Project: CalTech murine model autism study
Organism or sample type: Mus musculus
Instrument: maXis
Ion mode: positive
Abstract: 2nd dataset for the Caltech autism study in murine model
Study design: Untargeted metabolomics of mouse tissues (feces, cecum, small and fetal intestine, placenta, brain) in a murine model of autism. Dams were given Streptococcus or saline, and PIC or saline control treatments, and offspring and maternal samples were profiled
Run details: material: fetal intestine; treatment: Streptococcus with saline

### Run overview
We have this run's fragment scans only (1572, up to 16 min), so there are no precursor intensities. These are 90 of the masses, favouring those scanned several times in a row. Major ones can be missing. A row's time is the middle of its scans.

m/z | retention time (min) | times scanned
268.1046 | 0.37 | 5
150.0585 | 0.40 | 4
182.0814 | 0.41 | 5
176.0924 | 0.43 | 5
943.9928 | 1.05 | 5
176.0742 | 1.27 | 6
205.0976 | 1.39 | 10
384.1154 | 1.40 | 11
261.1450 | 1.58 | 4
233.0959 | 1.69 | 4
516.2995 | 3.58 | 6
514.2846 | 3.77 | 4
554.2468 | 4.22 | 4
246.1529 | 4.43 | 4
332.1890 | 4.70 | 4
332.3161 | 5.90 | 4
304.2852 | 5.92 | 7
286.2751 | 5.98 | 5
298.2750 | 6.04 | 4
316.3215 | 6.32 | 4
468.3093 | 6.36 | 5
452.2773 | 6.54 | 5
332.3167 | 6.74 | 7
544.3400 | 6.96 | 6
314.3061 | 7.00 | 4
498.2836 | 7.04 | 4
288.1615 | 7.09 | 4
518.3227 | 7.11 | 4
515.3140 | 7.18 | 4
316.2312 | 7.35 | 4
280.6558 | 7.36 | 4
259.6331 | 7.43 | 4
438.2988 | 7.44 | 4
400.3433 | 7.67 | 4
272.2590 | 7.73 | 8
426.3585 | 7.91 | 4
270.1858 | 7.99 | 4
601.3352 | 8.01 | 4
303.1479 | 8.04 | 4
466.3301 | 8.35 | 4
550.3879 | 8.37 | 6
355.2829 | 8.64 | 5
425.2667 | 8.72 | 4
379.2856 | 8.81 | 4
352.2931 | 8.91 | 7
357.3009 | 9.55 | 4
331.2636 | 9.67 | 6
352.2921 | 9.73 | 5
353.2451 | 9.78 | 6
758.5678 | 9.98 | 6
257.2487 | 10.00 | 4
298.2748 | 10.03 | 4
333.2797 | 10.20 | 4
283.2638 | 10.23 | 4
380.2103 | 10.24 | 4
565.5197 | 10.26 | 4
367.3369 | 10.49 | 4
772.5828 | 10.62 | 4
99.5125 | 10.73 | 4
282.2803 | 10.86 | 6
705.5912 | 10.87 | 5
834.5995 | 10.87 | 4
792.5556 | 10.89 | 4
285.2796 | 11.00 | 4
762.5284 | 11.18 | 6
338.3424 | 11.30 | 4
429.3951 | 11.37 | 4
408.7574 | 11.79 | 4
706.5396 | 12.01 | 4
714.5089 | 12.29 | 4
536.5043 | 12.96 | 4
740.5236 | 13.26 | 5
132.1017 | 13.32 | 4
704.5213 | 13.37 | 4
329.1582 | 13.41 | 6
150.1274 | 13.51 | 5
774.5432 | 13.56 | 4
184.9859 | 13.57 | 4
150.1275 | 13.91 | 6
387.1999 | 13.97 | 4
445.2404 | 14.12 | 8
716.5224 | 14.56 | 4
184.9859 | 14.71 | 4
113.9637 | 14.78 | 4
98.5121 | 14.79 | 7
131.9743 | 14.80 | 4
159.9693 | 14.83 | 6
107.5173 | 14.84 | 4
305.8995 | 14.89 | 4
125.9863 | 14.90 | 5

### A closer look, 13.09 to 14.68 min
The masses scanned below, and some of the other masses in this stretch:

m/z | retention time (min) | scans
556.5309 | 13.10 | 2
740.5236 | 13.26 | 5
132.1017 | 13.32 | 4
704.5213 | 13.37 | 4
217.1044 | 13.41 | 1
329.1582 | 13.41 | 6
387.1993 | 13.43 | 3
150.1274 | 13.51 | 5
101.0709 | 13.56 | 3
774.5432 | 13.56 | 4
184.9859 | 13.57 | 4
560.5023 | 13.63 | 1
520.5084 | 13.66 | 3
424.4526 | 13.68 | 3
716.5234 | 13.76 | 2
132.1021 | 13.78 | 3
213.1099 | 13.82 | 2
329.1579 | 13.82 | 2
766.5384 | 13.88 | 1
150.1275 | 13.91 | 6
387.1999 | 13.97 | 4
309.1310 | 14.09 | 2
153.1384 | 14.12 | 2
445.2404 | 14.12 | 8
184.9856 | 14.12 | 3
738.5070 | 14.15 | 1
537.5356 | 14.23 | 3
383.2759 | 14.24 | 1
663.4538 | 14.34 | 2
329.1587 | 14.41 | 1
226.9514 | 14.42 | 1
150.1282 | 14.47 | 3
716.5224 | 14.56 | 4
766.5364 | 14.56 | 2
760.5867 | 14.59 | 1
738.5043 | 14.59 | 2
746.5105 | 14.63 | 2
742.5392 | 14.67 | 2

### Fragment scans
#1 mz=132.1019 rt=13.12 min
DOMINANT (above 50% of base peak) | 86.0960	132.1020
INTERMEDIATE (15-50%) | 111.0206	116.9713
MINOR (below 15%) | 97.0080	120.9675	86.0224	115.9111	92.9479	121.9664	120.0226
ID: Likely formula C6H13NO2 ([M+H]+, ion C6H14NO2+). Estimated probability 0.96. Class: Carboxylic acids and derivatives.
Ranked candidates for C6H13NO2 [M+H]+: 0.45 Leucine, CC(C)CC(N)C(=O)O; 0.09 Isoleucine, CCC(C)C(N)C(=O)O; 0.46 other
Assigned peaks: 132.1020 C6H14NO2+ (precursor); 86.0960 C5H12N+ (CH2O2 lost)

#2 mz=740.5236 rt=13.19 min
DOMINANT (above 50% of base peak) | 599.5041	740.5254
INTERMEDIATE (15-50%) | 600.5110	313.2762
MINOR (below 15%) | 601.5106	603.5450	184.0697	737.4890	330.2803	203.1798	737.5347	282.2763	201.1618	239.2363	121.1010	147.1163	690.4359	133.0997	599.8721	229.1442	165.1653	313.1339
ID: Composition C41H75NO8P+; not identified further. Estimated probability 1.00. Class: Glycerophospholipids.
Assigned peaks: 740.5254 C41H75NO8P+ (precursor); 600.5110 C35H71NO4P+; 599.5041 C39H67O4+; 330.2803 C22H36NO+; 313.2762 C22H35N+•

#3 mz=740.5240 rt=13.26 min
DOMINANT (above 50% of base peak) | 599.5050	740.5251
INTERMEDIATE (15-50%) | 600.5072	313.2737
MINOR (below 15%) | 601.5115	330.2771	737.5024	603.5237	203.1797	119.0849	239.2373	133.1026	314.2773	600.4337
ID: PE 36:4, C41H74NO8P, [M+H]+; phosphatidylethanolamine by its class-specific fragments. Sum composition; the individual chains are not resolved.
Assigned peaks: 740.5251 C41H75NO8P+ (precursor); 599.5050 C39H67O4+; 313.2737 C19H37O3+

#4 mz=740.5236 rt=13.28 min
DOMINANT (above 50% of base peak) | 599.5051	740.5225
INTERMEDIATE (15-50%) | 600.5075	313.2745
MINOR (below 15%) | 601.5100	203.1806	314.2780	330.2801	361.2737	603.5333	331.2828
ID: Fragments are those of a phosphatidylethanolamine. Mass fits PE 36:4, C41H74NO8P, as [M+H]+. Only the total of carbons and double bonds is known.
Assigned peaks: 740.5225 C41H75NO8P+ (precursor); 599.5051 C39H67O4+; 313.2745 C19H37O3+

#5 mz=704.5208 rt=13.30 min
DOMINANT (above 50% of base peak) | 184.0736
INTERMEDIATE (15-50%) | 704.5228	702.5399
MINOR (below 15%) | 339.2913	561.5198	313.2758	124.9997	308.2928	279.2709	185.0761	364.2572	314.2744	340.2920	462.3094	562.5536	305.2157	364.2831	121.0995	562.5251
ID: PC 30:1, C38H74NO8P, [M+H]+; phosphatidylcholine by its class-specific fragments.
Assigned peaks: 704.5228 C38H75NO8P+ (precursor); 339.2913 C24H37N+•; 184.0736 C5H15NO4P+; 124.9997 C2H6O4P+

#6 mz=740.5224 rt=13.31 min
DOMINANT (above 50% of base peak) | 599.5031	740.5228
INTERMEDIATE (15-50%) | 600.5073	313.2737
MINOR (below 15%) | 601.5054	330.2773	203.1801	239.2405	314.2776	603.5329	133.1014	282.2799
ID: [M+H]+ of PE 36:4, C41H74NO8P (rule-based lipid annotation). Sum composition; the individual chains are not resolved.
Assigned peaks: 740.5228 C41H75NO8P+ (precursor); 599.5031 C39H67O4+; 313.2737 C19H37O3+

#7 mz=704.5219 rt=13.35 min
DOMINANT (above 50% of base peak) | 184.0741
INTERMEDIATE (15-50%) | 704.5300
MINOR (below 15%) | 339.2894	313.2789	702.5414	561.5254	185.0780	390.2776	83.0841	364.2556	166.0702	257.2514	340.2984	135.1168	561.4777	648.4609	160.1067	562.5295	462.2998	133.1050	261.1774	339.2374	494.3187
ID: [M+H]+ of PC 30:1, C38H74NO8P (rule-based lipid annotation).
Assigned peaks: 704.5300 C38H75NO8P+ (precursor); 561.5254 C37H69O3+; 390.2776 C20H41NO4P+; 339.2894 C21H39O3+; 184.0741 C5H15NO4P+

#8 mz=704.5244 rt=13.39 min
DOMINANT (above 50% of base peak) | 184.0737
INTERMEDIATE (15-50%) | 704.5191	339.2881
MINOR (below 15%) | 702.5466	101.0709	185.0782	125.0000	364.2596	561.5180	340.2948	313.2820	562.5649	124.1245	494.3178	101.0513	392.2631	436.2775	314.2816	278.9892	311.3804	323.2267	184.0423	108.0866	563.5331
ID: phosphatidylcholine; PC 30:1; C38H74NO8P; [M+H]+. Only the total of carbons and double bonds is known.
Assigned peaks: 704.5191 C38H75NO8P+ (precursor); 364.2596 C18H39NO4P+; 339.2881 C21H39O3+; 184.0737 C5H15NO4P+; 125.0000 C2H6O4P+

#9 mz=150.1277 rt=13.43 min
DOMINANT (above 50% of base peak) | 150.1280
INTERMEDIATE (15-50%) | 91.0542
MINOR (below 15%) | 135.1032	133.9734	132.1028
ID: Composition C10H16N+; not identified further. Estimated probability 0.99.
Assigned peaks: 150.1280 C10H16N+ (precursor); 135.1032 C9H13N+•; 91.0542 C7H7+ (C3H9N lost)

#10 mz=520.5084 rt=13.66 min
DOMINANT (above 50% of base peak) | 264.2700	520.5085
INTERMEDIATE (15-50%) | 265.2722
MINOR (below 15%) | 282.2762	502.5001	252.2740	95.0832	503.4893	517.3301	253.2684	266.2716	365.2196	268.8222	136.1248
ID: Cer 18:1;O2/16:0, C34H67NO3, [M+H-H2O]+; ceramide by its class-specific fragments.
Assigned peaks: 520.5085 C34H66NO2+ (precursor); 502.5001 C34H64NO+ (H2O lost)

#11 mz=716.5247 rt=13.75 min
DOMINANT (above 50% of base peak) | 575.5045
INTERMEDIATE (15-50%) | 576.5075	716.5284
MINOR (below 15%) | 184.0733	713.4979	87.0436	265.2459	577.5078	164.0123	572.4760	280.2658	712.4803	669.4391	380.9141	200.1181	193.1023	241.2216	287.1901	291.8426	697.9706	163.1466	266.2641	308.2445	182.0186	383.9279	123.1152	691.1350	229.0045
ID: Composition C39H75NO8P+; not identified further. Estimated probability 1.00. Class: Glycerophospholipids.
Assigned peaks: 716.5284 C39H75NO8P+ (precursor); 575.5045 C37H67O4+; 184.0733 C5H15NO4P+; 87.0436 C4H7O2+

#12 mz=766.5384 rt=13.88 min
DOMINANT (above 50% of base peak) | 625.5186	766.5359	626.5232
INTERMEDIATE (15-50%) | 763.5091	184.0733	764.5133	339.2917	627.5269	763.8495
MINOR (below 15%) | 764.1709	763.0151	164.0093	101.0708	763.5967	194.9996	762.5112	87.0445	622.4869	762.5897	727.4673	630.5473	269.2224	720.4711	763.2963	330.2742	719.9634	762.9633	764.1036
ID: Composition C43H77NO8P+; not identified further.

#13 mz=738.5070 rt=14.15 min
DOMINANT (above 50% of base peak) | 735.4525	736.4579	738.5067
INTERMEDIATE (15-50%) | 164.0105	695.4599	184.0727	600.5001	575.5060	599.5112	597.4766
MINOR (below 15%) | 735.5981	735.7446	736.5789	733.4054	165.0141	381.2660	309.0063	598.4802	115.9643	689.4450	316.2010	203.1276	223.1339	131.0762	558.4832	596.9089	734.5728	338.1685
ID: Tentative composition C39H74NNaO8P+. Another ion of the same compound would help confirm this.

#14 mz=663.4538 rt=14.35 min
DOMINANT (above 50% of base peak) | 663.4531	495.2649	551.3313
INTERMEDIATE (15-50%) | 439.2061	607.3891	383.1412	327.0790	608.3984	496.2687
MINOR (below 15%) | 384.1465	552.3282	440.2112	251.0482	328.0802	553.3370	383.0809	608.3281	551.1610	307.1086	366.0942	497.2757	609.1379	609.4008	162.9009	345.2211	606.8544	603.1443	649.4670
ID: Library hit: Tris(2,4-di-tert-butylphenyl)phosphate; C42H63O4P; [M+H]+; c1(C(C)(C)C)cc(C(C)(C)C)ccc1OP(=O)(Oc1ccc(C(C)(C)C)cc1C(C)(C)C)Oc1ccc(C(C)(C)C)cc1C(C)(C)C. (Organic phosphoric acids and derivatives).
Assigned peaks: 663.4531 C42H64O4P+ (precursor); 608.3984 C38H57O4P+•; 607.3891 C38H56O4P+ (C4H8 lost); 495.2649 C30H40O4P+; 384.1465 C22H25O4P+•; 383.1412 C22H24O4P+

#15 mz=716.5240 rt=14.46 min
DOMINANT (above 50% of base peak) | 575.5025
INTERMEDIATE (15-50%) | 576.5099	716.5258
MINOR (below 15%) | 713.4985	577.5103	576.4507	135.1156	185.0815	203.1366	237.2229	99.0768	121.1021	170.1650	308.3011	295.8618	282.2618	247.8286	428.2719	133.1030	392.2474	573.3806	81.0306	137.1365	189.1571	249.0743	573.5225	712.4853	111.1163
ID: phosphatidylethanolamine; PE 34:2; C39H74NO8P; [M+H]+. Only the total of carbons and double bonds is known.
Assigned peaks: 716.5258 C39H75NO8P+ (precursor); 576.5099 C33H71NO4P+; 575.5025 C37H67O4+; 185.0815 C9H13O4+

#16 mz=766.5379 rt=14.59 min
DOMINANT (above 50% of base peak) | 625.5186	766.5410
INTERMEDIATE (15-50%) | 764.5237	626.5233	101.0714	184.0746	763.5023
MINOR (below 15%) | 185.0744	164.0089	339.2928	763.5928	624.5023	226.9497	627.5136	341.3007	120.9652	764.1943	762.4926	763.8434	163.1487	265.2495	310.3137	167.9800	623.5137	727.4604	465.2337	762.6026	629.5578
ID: Composition C43H77NO8P+; not identified further. Estimated probability 0.98. Class: Glycerophospholipids.
Assigned peaks: 766.5410 C43H77NO8P+ (precursor); 625.5186 C41H69O4+; 623.5137 C38H72O4P+; 339.2928 C24H37N+•; 163.1487 C12H19+

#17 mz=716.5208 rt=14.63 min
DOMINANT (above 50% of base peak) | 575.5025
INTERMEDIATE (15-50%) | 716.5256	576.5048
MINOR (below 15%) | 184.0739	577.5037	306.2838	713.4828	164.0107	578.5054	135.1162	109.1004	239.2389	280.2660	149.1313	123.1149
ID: Composition C39H75NO8P+; not identified further. Estimated probability 1.00. Class: Glycerophospholipids.
Assigned peaks: 716.5256 C39H75NO8P+ (precursor); 575.5025 C37H67O4+; 184.0739 C5H15NO4P+

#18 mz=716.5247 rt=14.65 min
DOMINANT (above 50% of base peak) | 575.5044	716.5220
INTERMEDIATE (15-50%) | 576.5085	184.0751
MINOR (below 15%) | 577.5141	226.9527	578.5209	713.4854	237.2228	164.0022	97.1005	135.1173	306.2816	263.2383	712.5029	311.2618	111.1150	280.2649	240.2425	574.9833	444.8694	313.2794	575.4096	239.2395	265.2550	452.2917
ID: Composition C39H75NO8P+; not identified further. Estimated probability 1.00. Class: Glycerophospholipids.
Assigned peaks: 716.5220 C39H75NO8P+ (precursor); 575.5044 C37H67O4+; 184.0751 C12H10NO+

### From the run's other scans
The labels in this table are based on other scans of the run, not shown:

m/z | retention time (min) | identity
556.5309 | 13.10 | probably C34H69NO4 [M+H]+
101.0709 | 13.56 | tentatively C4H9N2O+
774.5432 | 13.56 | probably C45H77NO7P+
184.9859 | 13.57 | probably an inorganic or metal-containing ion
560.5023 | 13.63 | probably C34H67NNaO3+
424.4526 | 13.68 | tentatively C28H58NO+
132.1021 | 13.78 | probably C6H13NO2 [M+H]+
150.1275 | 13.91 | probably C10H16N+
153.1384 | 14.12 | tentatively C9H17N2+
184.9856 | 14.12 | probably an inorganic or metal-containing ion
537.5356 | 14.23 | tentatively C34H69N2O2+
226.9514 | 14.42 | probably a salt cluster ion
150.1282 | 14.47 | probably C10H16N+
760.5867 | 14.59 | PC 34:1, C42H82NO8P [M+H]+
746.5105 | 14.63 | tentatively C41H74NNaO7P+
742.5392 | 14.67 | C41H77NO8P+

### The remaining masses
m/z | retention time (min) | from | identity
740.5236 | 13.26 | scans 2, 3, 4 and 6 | PE 36:4, C41H74NO8P [M+H]+
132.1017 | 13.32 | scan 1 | probably C6H13NO2 [M+H]+
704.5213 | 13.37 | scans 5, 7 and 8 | PC 30:1, C38H74NO8P [M+H]+
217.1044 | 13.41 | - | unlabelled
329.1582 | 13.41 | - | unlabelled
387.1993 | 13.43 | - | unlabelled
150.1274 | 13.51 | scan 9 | C10H16N+
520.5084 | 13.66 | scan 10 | Cer 18:1;O2/16:0, C34H67NO3 [M+H-H2O]+
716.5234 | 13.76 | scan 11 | C39H75NO8P+
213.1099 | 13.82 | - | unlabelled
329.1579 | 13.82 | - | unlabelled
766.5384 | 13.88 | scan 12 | probably C43H77NO8P+
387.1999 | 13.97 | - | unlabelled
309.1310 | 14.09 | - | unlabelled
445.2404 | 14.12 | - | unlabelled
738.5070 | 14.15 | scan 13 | tentatively C39H74NNaO8P+
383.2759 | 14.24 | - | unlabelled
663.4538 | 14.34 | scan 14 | putatively Tris(2,4-di-tert-butylphenyl)phosphate, C42H63O4P [M+H]+, usually a lab contaminant
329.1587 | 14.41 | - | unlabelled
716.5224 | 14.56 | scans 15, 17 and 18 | PE 34:2, C39H74NO8P [M+H]+
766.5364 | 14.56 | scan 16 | C43H77NO8P+
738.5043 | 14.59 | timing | probably [M+Na]+ of the molecule that gives 716.5224 (PE 34:2)

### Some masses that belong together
- At 14.56 min, 2 masses probably come from one molecule, PE 34:2 (C39H74NO8P): 716.5224 [M+H]+ and 738.5043 [M+Na]+.